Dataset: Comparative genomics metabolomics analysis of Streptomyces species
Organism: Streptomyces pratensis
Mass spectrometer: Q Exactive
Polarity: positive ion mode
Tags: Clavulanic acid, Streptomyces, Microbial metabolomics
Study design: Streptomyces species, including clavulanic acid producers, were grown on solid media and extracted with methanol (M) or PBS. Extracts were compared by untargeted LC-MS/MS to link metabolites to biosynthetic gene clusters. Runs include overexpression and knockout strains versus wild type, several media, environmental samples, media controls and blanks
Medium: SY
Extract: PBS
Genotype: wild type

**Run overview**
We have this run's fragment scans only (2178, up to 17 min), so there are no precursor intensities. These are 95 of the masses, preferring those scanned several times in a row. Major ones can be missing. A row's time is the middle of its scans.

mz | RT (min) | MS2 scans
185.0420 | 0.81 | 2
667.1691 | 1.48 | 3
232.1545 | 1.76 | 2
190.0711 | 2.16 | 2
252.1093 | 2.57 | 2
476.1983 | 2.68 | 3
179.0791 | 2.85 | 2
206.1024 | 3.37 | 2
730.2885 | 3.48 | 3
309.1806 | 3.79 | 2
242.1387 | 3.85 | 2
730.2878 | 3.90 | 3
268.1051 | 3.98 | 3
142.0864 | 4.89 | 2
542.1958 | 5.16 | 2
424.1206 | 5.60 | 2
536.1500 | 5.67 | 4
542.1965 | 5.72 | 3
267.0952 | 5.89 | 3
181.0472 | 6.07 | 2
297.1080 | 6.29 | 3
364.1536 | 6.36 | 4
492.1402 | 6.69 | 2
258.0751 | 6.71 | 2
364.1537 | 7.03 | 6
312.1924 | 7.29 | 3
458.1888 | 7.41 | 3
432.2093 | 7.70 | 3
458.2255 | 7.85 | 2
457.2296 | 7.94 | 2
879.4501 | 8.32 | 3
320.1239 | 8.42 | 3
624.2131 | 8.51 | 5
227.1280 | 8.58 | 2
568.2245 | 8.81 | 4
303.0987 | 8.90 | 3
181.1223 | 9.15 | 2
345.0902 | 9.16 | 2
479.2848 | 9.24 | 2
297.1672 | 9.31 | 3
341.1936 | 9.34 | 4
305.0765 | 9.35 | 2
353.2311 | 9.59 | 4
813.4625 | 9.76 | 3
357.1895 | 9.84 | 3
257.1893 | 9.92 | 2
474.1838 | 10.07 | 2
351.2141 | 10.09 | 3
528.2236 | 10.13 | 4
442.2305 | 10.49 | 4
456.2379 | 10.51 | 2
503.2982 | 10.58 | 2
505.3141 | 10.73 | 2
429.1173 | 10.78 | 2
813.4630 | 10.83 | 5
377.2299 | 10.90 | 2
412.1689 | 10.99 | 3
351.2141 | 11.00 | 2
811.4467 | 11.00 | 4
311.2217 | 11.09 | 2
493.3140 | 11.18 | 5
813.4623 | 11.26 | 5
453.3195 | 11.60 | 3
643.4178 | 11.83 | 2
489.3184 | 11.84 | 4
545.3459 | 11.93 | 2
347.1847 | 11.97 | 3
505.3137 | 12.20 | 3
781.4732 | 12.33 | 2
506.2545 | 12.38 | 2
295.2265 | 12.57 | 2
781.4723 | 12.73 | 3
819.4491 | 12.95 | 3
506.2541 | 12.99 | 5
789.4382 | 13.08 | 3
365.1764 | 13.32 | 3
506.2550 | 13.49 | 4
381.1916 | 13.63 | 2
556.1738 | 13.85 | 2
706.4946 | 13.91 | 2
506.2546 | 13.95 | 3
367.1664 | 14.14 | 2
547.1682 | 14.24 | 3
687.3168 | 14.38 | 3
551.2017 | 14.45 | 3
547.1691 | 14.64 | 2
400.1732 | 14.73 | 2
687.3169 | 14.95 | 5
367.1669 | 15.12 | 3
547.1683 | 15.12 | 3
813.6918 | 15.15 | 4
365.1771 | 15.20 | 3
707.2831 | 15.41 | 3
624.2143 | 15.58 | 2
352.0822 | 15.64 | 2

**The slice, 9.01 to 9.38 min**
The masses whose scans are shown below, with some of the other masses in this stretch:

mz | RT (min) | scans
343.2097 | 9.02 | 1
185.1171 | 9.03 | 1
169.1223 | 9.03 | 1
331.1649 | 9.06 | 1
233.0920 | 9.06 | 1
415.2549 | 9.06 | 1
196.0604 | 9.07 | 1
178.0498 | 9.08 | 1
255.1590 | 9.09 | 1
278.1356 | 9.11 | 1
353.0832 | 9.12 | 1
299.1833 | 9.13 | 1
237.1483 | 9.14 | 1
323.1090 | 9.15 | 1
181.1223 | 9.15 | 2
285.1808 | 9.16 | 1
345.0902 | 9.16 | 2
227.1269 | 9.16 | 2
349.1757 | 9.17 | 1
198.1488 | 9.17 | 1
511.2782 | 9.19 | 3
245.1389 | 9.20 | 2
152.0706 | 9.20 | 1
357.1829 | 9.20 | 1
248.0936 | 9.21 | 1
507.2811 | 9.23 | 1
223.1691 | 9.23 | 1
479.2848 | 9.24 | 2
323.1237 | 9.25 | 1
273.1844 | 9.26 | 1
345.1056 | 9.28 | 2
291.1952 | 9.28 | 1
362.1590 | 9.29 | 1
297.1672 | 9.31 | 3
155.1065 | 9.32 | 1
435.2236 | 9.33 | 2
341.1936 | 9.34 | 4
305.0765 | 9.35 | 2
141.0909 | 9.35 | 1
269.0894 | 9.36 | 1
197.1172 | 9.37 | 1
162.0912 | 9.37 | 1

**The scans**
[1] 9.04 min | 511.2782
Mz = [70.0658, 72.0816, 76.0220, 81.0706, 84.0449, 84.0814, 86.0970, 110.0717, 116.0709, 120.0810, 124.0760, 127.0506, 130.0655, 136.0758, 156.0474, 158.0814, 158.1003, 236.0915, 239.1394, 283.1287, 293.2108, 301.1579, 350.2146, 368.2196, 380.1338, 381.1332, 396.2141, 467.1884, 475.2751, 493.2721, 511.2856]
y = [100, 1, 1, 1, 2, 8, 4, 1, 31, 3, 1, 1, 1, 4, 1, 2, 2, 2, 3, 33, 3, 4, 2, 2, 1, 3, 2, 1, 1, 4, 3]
Low-mass fragments fit 116.0709 C5H10NO2+, 84.0814 C5H10N+, 70.0658 C4H8N+. Commonly read as 70.0658 (proline immonium), though other structures fit.

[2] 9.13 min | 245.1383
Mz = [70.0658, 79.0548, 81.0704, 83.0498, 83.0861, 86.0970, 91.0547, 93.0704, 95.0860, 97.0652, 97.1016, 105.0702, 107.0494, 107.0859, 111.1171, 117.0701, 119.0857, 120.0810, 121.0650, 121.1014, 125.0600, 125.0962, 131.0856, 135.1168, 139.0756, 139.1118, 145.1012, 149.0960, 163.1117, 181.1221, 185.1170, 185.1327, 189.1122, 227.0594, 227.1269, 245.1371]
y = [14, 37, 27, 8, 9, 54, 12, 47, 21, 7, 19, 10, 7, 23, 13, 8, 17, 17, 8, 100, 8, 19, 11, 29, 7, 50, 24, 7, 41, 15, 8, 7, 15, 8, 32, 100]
Precursor loses CH2O2 + H2O to 181.1221. Low-mass fragments fit 139.1118 C9H15O+, 135.1168 C10H15+, 125.0962 C8H13O+, 125.0600 C7H9O2+, 121.1014 C9H13+, 120.0810 C8H10N+, 111.1171 C8H15+, 107.0859 C8H11+, 97.1016 C7H13+, 97.0652 C6H9O+, 95.0860 C7H11+, 93.0704 C7H9+, 91.0547 C7H7+, 86.0970 C5H12N+, 83.0861 C6H11+, 83.0498 C5H7O+, 81.0704 C6H9+, 79.0548 C6H7+, 70.0658 C4H8N+. Commonly read as 120.0810 (phenylalanine immonium), 86.0970 (leucine or isoleucine immonium), though other structures fit.

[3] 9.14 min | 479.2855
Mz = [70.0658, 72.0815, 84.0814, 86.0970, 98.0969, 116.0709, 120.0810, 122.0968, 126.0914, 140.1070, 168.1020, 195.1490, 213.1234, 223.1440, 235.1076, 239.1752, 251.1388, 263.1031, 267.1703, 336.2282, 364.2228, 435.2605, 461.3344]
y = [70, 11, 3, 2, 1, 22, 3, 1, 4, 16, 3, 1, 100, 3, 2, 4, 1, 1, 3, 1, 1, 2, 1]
Low-mass fragments fit 140.1070 C8H14NO+, 116.0709 C5H10NO2+, 72.0815 C4H10N+, 70.0658 C4H8N+. Commonly read as 70.0658 (proline immonium), though other structures fit.

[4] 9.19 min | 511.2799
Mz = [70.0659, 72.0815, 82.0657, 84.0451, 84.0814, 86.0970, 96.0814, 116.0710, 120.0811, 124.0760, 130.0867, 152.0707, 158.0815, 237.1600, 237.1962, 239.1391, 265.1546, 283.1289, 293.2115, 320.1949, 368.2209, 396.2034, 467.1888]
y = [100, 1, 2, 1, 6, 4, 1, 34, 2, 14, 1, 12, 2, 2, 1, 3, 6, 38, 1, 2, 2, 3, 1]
Low-mass fragments fit 152.0707 C8H10NO2+, 124.0760 C7H10NO+, 116.0710 C5H10NO2+, 84.0814 C5H10N+. Ranked ion formulas (unconfirmed): C29H39N2O6+, score 0.40.

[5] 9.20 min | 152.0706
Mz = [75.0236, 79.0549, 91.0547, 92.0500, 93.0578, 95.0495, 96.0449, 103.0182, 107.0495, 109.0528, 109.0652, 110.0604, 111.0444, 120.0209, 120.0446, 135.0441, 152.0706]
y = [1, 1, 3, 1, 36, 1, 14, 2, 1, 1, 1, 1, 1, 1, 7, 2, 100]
Composition C8H10NO2+; not identified further. Estimated probability 1.00. Class: Benzene and substituted derivatives.
Peaks: 152.0706 = C8H10NO2+ precursor; 135.0441 = C8H7O2+ loss of NH3; 120.0446 = C7H6NO+ loss of CH4O; 110.0604 = C6H8NO+ loss of C2H2O; 96.0449 = C5H6NO+ loss of C3H4O; 93.0578 = C6H7N+•; 91.0547 = C7H7+ loss of CH3NO2

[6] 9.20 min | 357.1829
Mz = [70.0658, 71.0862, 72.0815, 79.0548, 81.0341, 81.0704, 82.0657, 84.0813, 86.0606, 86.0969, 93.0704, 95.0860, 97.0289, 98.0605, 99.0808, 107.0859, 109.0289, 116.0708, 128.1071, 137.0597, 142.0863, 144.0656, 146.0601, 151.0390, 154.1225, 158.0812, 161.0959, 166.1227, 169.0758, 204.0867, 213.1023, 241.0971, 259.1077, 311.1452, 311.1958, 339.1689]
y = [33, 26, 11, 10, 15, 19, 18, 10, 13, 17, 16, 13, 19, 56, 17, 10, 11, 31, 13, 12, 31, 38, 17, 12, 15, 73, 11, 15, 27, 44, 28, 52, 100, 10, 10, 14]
Low-mass fragments fit 166.1227 C10H16NO+, 158.0812 C7H12NO3+, 154.1225 C9H16NO+, 144.0656 C6H10NO3+, 142.0863 C7H12NO2+, 128.1071 C7H14NO+, 116.0708 C5H10NO2+, 109.0289 C6H5O2+, 107.0859 C8H11+, 99.0808 C6H11O+, 98.0605 C5H8NO+, 97.0289 C5H5O2+, 95.0860 C7H11+, 93.0704 C7H9+, 86.0969 C5H12N+, 86.0606 C4H8NO+, 84.0813 C5H10N+, 82.0657 C5H8N+, 81.0704 C6H9+, 81.0341 C5H5O+, 79.0548 C6H7+, 72.0815 C4H10N+, 71.0862 C5H11+, 70.0658 C4H8N+. Commonly read as 86.0969 (leucine or isoleucine immonium), 70.0658 (proline immonium), though other structures fit.

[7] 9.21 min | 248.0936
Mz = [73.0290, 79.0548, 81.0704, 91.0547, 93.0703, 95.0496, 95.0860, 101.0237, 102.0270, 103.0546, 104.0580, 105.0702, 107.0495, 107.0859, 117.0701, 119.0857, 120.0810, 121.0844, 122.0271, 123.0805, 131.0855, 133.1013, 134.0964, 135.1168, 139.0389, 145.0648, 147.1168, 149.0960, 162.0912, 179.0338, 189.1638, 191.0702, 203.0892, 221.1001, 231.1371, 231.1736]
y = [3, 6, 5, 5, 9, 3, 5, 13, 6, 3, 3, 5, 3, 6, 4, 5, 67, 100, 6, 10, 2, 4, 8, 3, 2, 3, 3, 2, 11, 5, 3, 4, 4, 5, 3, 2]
Low-mass fragments fit 134.0964 C9H12N+, 123.0805 C8H11O+, 120.0810 C8H10N+, 119.0857 C9H11+, 107.0859 C8H11+, 105.0702 C8H9+, 101.0237 C4H5O3+, 95.0860 C7H11+, 93.0703 C7H9+, 91.0547 C7H7+, 81.0704 C6H9+, 79.0548 C6H7+. Commonly read as 120.0810 (phenylalanine immonium), though other structures fit.

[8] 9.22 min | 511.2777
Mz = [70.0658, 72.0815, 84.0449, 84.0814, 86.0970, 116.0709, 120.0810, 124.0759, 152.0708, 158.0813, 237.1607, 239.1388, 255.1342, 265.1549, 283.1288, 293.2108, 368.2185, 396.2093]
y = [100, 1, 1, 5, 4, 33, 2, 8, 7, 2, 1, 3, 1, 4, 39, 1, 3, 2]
Low-mass fragments fit 152.0708 C8H10NO2+, 124.0759 C7H10NO+, 116.0709 C5H10NO2+, 70.0658 C4H8N+. Commonly read as 70.0658 (proline immonium), though other structures fit. Ranked ion formulas (unconfirmed): C27H40N2NaO6+, score 0.21.

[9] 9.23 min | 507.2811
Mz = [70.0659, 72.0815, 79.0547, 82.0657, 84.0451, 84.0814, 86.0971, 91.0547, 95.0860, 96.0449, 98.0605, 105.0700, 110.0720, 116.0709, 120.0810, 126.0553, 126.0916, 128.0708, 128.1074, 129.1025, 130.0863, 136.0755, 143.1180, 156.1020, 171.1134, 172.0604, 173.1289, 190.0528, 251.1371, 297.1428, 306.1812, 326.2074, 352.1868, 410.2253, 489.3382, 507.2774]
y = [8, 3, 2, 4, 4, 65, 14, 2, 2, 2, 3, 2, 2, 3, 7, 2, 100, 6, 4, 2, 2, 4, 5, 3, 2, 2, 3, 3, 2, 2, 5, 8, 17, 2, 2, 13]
Low-mass fragments fit 143.1180 C7H15N2O+, 128.0708 C6H10NO2+, 126.0916 C7H12NO+, 120.0810 C8H10N+, 86.0971 C5H12N+, 84.0814 C5H10N+. Commonly read as 84.0814 (lysine or pipecolate immonium), though other structures fit. Ranked ion formulas (unconfirmed): C25H39N4O7+, score 0.15.

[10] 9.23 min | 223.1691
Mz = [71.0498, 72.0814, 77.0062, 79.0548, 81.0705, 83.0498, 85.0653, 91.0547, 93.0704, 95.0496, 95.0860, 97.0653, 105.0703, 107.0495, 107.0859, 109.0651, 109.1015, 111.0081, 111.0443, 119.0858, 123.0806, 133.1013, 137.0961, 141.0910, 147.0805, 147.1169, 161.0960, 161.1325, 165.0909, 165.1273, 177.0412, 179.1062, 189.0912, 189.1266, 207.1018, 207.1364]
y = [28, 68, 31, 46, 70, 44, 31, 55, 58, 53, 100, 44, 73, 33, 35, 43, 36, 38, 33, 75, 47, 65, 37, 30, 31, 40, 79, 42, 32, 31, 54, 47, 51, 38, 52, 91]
Ion C14H23O2+, likely [M+H]+ of C14H22O2; structure open. Estimated probability 0.92.
Peaks: 179.1062 = C11H15O2+ loss of C3H8; 165.1273 = C11H17O+ loss of C3H6O; 165.0909 = C10H13O2+ loss of C4H10; 161.1325 = C12H17+ loss of C2H6O2; 161.0960 = C11H13O+; 147.1169 = C11H15+ loss of C3H8O2; 141.0910 = C8H13O2+ loss of C6H10; 137.0961 = C9H13O+ loss of C5H10O; 133.1013 = C10H13+ loss of C4H10O2; 123.0806 = C8H11O+ loss of C6H12O; 119.0858 = C9H11+ loss of C5H12O2; 111.0443 = C6H7O2+ loss of C8H16; 109.1015 = C8H13+ loss of C6H10O2; 109.0651 = C7H9O+ loss of C7H14O; 107.0859 = C8H11+ loss of C6H12O2; 107.0495 = C7H7O+ loss of C7H16O; 105.0703 = C8H9+ loss of C6H14O2; 97.0653 = C6H9O+ loss of C8H14O; 95.0860 = C7H11+ loss of C7H12O2; 95.0496 = C6H7O+ loss of C8H16O; 93.0704 = C7H9+ loss of C7H14O2; 91.0547 = C7H7+ loss of C7H16O2; 85.0653 = C5H9O+ loss of C9H14O; 83.0498 = C5H7O+ loss of C9H16O; 81.0705 = C6H9+ loss of C8H14O2; 79.0548 = C6H7+ loss of C8H16O2; 71.0498 = C4H7O+ loss of C10H16O

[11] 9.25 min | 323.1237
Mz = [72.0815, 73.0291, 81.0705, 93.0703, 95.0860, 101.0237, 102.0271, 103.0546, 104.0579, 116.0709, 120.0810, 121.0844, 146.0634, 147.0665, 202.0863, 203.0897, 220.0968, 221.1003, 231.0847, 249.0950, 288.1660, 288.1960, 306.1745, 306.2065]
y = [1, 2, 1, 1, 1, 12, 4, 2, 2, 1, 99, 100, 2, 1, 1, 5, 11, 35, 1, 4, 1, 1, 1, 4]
Composition C15H19N2O6+; not identified further. Another ion of the same compound would help confirm this.

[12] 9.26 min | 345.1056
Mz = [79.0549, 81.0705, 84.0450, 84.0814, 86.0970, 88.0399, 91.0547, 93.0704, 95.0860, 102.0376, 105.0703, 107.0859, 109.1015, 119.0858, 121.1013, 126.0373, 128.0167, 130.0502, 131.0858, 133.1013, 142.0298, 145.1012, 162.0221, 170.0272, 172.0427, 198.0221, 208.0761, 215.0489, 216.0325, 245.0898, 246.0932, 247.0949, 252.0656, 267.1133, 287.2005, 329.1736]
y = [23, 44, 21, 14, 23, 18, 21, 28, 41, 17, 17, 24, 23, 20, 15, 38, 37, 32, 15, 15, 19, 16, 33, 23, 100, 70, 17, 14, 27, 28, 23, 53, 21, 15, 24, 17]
Ion C15H18N2NaO6+, likely [M+Na]+ of C15H18N2O6; structure open. This scan alone may not settle the call. Estimated probability 0.92.
Peaks: 252.0656 = C15H10NO3+; 247.0949 = C12H16NaO4+ loss of C3H2N2O2; 245.0898 = C11H14N2NaO3+ loss of C4H4O3; 208.0761 = C14H10NO+; 145.1012 = C11H13+; 133.1013 = C10H13+; 131.0858 = C10H11+; 130.0502 = C5H8NO3+; 121.1013 = C9H13+; 119.0858 = C9H11+; 109.1015 = C8H13+; 107.0859 = C8H11+; 105.0703 = C8H9+; 95.0860 = C7H11+; 93.0704 = C7H9+; 91.0547 = C7H7+; 88.0399 = C3H6NO2+; 86.0970 = C5H12N+; 84.0814 = C5H10N+; 84.0450 = C4H6NO+; 81.0705 = C6H9+; 79.0549 = C6H7+
Ranked candidates for C15H18N2O6 [M+Na]+: O=C(O)CCC(=O)NC(Cc1ccccc1)C(=O)NCC(=O)O (in silico), p=17%; other, p=83%

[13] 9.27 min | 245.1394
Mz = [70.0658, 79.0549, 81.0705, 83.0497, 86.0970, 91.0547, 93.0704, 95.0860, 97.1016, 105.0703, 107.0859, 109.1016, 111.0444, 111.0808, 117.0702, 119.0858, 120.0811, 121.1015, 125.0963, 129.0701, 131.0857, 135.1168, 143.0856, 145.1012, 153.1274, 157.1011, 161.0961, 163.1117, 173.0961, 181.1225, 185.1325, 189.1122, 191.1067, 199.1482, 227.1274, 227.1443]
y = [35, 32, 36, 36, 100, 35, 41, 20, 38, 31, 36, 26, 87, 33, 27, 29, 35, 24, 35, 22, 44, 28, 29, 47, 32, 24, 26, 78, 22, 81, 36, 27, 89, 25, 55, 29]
Low-mass fragments fit 153.1274 C10H17O+, 135.1168 C10H15+, 125.0963 C8H13O+, 121.1015 C9H13+, 120.0811 C8H10N+, 111.0808 C7H11O+, 111.0444 C6H7O2+, 109.1016 C8H13+, 107.0859 C8H11+, 97.1016 C7H13+, 95.0860 C7H11+, 93.0704 C7H9+, 86.0970 C5H12N+, 83.0497 C5H7O+, 81.0705 C6H9+, 79.0549 C6H7+, 70.0658 C4H8N+. Commonly read as 120.0811 (phenylalanine immonium), 86.0970 (leucine or isoleucine immonium), 70.0658 (proline immonium), though other structures fit.

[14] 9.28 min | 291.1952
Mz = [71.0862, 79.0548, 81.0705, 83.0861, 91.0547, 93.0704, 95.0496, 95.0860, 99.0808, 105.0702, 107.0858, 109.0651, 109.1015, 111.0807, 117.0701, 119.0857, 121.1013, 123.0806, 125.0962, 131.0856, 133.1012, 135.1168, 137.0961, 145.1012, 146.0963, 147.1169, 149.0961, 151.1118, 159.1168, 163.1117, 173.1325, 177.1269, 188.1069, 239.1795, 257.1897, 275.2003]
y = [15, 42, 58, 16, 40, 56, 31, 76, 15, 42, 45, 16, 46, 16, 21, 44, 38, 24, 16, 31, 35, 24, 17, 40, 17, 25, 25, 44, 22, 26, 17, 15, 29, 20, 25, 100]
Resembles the [M+H-2H2O]+ spectrum of FA 18:2;O3 (m/z 293.2111); the precursor differs by -H2. That gives C18H27O3+. Treat the relationship as a lead only.
Peaks: 173.1325 = C13H17+ loss of C5H10O3; 163.1117 = C11H15O+ loss of C7H12O2; 159.1168 = C12H15+ loss of C6H12O3; 151.1118 = C10H15O+ loss of C8H12O2; 149.0961 = C10H13O+ loss of C8H14O2; 147.1169 = C11H15+ loss of C7H12O3; 145.1012 = C11H13+ loss of C7H14O3; 137.0961 = C9H13O+ loss of C9H14O2; 135.1168 = C10H15+ loss of C8H12O3; 133.1012 = C10H13+ loss of C8H14O3; 131.0856 = C10H11+ loss of C8H16O3; 125.0962 = C8H13O+ loss of C10H14O2; 123.0806 = C8H11O+ loss of C10H16O2; 121.1013 = C9H13+ loss of C9H14O3; 119.0857 = C9H11+ loss of C9H16O3; 117.0701 = C9H9+ loss of C9H18O3; 109.1015 = C8H13+ loss of C10H14O3; 109.0651 = C7H9O+ loss of C11H18O2; 107.0858 = C8H11+ loss of C10H16O3; 105.0702 = C8H9+ loss of C10H18O3; 95.0860 = C7H11+ loss of C11H16O3; 95.0496 = C6H7O+ loss of C12H20O2; 93.0704 = C7H9+ loss of C11H18O3; 91.0547 = C7H7+; 83.0861 = C6H11+; 81.0705 = C6H9+; 79.0548 = C6H7+

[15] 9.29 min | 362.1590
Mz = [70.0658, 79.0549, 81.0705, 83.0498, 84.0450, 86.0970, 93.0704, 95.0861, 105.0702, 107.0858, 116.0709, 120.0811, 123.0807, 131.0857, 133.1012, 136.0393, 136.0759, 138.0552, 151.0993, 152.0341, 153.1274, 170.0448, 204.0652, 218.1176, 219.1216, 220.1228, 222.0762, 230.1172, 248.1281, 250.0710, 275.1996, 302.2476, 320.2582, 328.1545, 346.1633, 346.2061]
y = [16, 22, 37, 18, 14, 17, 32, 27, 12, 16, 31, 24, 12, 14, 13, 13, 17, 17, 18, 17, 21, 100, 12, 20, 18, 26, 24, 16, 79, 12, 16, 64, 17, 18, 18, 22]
Best ion formula, uncertain: C19H24NO6+. This scan alone may not settle the call. Estimated probability 0.80.
Peaks: 250.0710 = C12H12NO5+ loss of C7H12O; 248.1281 = C14H18NO3+ loss of C5H6O3; 230.1172 = C14H16NO2+ loss of C5H8O4; 222.0762 = C11H12NO4+ loss of C8H12O2; 218.1176 = C13H16NO2+ loss of C6H8O4; 204.0652 = C11H10NO3+ loss of C8H14O3; 170.0448 = C7H8NO4+ loss of C12H16O2; 153.1274 = C10H17O+; 152.0341 = C7H6NO3+; 151.0993 = C9H13NO+•; 138.0552 = C7H8NO2+; 136.0759 = C8H10NO+; 136.0393 = C7H6NO2+; 133.1012 = C10H13+; 131.0857 = C10H11+; 123.0807 = C8H11O+; 120.0811 = C8H10N+; 116.0709 = C5H10NO2+; 107.0858 = C8H11+; 105.0702 = C8H9+; 95.0861 = C7H11+; 93.0704 = C7H9+; 86.0970 = C5H12N+; 84.0450 = C4H6NO+; 83.0498 = C5H7O+; 81.0705 = C6H9+; 79.0549 = C6H7+; 70.0658 = C4H8N+

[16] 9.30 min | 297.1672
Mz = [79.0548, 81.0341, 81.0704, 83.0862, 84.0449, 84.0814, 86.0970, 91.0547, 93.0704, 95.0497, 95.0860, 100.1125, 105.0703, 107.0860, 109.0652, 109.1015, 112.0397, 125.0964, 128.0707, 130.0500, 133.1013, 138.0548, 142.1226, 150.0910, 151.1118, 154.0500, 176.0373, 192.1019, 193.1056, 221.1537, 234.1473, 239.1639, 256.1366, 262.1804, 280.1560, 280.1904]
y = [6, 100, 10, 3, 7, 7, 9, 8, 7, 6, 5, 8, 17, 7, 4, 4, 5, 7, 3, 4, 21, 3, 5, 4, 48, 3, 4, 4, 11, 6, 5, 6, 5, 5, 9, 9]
Best ion formula, uncertain: C14H26NaO5+. Another ion of the same compound would help confirm this. Estimated probability 0.72.
Peaks: 239.1639 = C14H23O3+; 221.1537 = C14H21O2+; 151.1118 = C10H15O+; 133.1013 = C10H13+; 125.0964 = C8H13O+ loss of C6H13NaO4; 109.1015 = C8H13+ loss of C6H13NaO5; 107.0860 = C8H11+; 105.0703 = C8H9+; 95.0860 = C7H11+; 95.0497 = C6H7O+; 93.0704 = C7H9+; 91.0547 = C7H7+; 81.0704 = C6H9+; 81.0341 = C5H5O+; 79.0548 = C6H7+

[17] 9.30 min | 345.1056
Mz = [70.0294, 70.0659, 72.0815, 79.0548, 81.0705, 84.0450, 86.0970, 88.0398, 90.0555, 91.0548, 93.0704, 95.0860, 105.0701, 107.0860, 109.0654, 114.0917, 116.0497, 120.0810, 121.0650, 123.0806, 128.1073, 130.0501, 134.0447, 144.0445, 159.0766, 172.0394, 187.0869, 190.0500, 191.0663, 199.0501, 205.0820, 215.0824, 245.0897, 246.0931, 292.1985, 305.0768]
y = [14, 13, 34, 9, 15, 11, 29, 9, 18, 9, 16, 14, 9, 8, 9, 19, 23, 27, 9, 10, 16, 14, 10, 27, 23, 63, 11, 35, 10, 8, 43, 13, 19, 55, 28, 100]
Ion C15H18N2NaO6+, likely [M+Na]+ of C15H18N2O6; structure open. This scan alone may not settle the call. Estimated probability 0.81.
Peaks: 245.0897 = C11H14N2NaO3+ loss of C4H4O3; 215.0824 = C12H11N2O2+ loss of C3H7NaO4; 205.0820 = C7H13N2O5+ loss of C8H5NaO; 199.0501 = C11H7N2O2+; 191.0663 = C6H11N2O5+ loss of C9H7NaO; 190.0500 = C10H8NO3+ loss of C5H10NNaO3; 187.0869 = C11H11N2O+ loss of C4H7NaO5; 172.0394 = C10H6NO2+ loss of C5H12NNaO4; 159.0766 = C6H11N2O3+ loss of C9H7NaO3; 144.0445 = C9H6NO+; 134.0447 = C4H8NO4+; 130.0501 = C5H8NO3+; 128.1073 = C7H14NO+; 123.0806 = C8H11O+; 121.0650 = C8H9O+; 120.0810 = C8H10N+; 116.0497 = C8H6N+; 114.0917 = C6H12NO+; 109.0654 = C7H9O+; 107.0860 = C8H11+; 105.0701 = C8H9+; 95.0860 = C7H11+; 93.0704 = C7H9+; 91.0548 = C7H7+; 90.0555 = C3H8NO2+; 88.0398 = C3H6NO2+; 86.0970 = C5H12N+; 84.0450 = C4H6NO+; 81.0705 = C6H9+; 79.0548 = C6H7+; 72.0815 = C4H10N+; 70.0659 = C4H8N+; 70.0294 = C3H4NO+
Ranked candidates for C15H18N2O6 [M+Na]+: O=C(O)CCC(=O)NC(Cc1ccccc1)C(=O)NCC(=O)O (in silico), p=16%; other, p=84%

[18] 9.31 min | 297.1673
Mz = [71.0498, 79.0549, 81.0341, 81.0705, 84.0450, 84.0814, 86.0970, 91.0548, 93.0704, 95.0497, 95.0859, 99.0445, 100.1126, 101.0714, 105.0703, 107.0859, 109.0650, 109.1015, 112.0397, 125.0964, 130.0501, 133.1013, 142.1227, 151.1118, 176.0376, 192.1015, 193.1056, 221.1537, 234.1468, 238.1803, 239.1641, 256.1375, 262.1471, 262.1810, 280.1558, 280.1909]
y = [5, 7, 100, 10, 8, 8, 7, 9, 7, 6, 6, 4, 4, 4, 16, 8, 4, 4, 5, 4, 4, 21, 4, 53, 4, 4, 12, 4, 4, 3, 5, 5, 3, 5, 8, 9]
Best ion formula, uncertain: C14H26NaO5+. Another ion of the same compound would help confirm this. Estimated probability 0.74.
Peaks: 239.1641 = C14H23O3+; 151.1118 = C10H15O+; 133.1013 = C10H13+; 125.0964 = C8H13O+ loss of C6H13NaO4; 109.1015 = C8H13+ loss of C6H13NaO5; 109.0650 = C7H9O+; 107.0859 = C8H11+; 105.0703 = C8H9+; 95.0859 = C7H11+; 95.0497 = C6H7O+; 93.0704 = C7H9+; 91.0548 = C7H7+; 81.0705 = C6H9+; 81.0341 = C5H5O+; 79.0549 = C6H7+; 71.0498 = C4H7O+

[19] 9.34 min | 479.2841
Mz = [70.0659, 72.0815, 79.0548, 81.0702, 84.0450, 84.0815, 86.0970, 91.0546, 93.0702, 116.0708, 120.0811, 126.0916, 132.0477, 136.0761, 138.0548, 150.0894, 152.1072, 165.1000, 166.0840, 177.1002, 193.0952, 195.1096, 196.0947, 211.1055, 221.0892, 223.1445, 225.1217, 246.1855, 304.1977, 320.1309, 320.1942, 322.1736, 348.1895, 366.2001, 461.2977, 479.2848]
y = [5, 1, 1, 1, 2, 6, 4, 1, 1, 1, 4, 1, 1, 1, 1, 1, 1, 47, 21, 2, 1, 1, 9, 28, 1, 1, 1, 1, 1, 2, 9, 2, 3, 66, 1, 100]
Best ion formula, uncertain: C22H40N4NaO6+. Estimated probability 0.59.
Peaks: 479.2848 = C22H40N4NaO6+ precursor; 366.2001 = C16H29N3NaO5+ loss of C6H11NO; 348.1895 = C16H27N3NaO4+ loss of C6H13NO2; 320.1942 = C15H27N3NaO3+ loss of C7H13NO3; 211.1055 = C8H16N2NaO3+; 196.0947 = C8H15NNaO3+; 166.0840 = C7H13NNaO2+; 165.1000 = C7H14N2NaO+; 120.0811 = C8H10N+; 86.0970 = C5H12N+; 84.0815 = C5H10N+; 70.0659 = C4H8N+

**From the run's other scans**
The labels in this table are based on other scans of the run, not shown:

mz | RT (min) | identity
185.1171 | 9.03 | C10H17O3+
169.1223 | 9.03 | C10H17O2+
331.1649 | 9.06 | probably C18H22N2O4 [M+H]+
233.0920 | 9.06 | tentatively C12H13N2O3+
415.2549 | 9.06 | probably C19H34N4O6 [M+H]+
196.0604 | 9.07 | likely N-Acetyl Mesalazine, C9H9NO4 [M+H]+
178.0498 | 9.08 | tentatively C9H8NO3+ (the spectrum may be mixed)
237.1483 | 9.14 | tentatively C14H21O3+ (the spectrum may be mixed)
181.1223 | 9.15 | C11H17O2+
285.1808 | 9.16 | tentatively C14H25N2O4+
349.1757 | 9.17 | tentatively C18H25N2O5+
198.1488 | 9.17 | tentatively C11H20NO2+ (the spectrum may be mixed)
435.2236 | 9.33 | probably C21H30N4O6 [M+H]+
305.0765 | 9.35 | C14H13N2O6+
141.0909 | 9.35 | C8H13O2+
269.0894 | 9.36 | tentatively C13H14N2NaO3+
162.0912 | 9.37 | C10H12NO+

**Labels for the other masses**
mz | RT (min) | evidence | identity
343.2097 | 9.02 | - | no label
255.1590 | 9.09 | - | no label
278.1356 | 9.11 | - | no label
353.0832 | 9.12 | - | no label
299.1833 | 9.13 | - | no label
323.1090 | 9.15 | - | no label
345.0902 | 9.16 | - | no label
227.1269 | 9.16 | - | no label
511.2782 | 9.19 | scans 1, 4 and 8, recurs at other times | no label (perhaps background, or a peak's tail)
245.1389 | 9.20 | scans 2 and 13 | no label
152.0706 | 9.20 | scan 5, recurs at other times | C8H10NO2+ (perhaps background, or a peak's tail)
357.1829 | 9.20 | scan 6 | no label
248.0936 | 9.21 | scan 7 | no label
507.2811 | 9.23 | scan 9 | no label
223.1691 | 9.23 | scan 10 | probably C14H22O2 [M+H]+
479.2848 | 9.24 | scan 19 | tentatively C22H40N4NaO6+
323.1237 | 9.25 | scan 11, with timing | probably [M+H]+ of the molecule that gives 345.1056 (C15H18N2O6)
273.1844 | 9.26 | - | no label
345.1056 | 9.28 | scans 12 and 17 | probably C15H18N2O6 [M+Na]+
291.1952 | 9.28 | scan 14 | C18H27O3+
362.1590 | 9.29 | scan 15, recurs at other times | tentatively C19H24NO6+ (perhaps background, or a peak's tail)
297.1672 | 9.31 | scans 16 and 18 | tentatively C14H26NaO5+
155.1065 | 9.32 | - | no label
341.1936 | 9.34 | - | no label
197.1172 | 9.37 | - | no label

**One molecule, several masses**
- At 9.28 min, 2 masses probably come from one molecule, C15H18N2O6: 345.1056 [M+Na]+ and 323.1237 [M+H]+.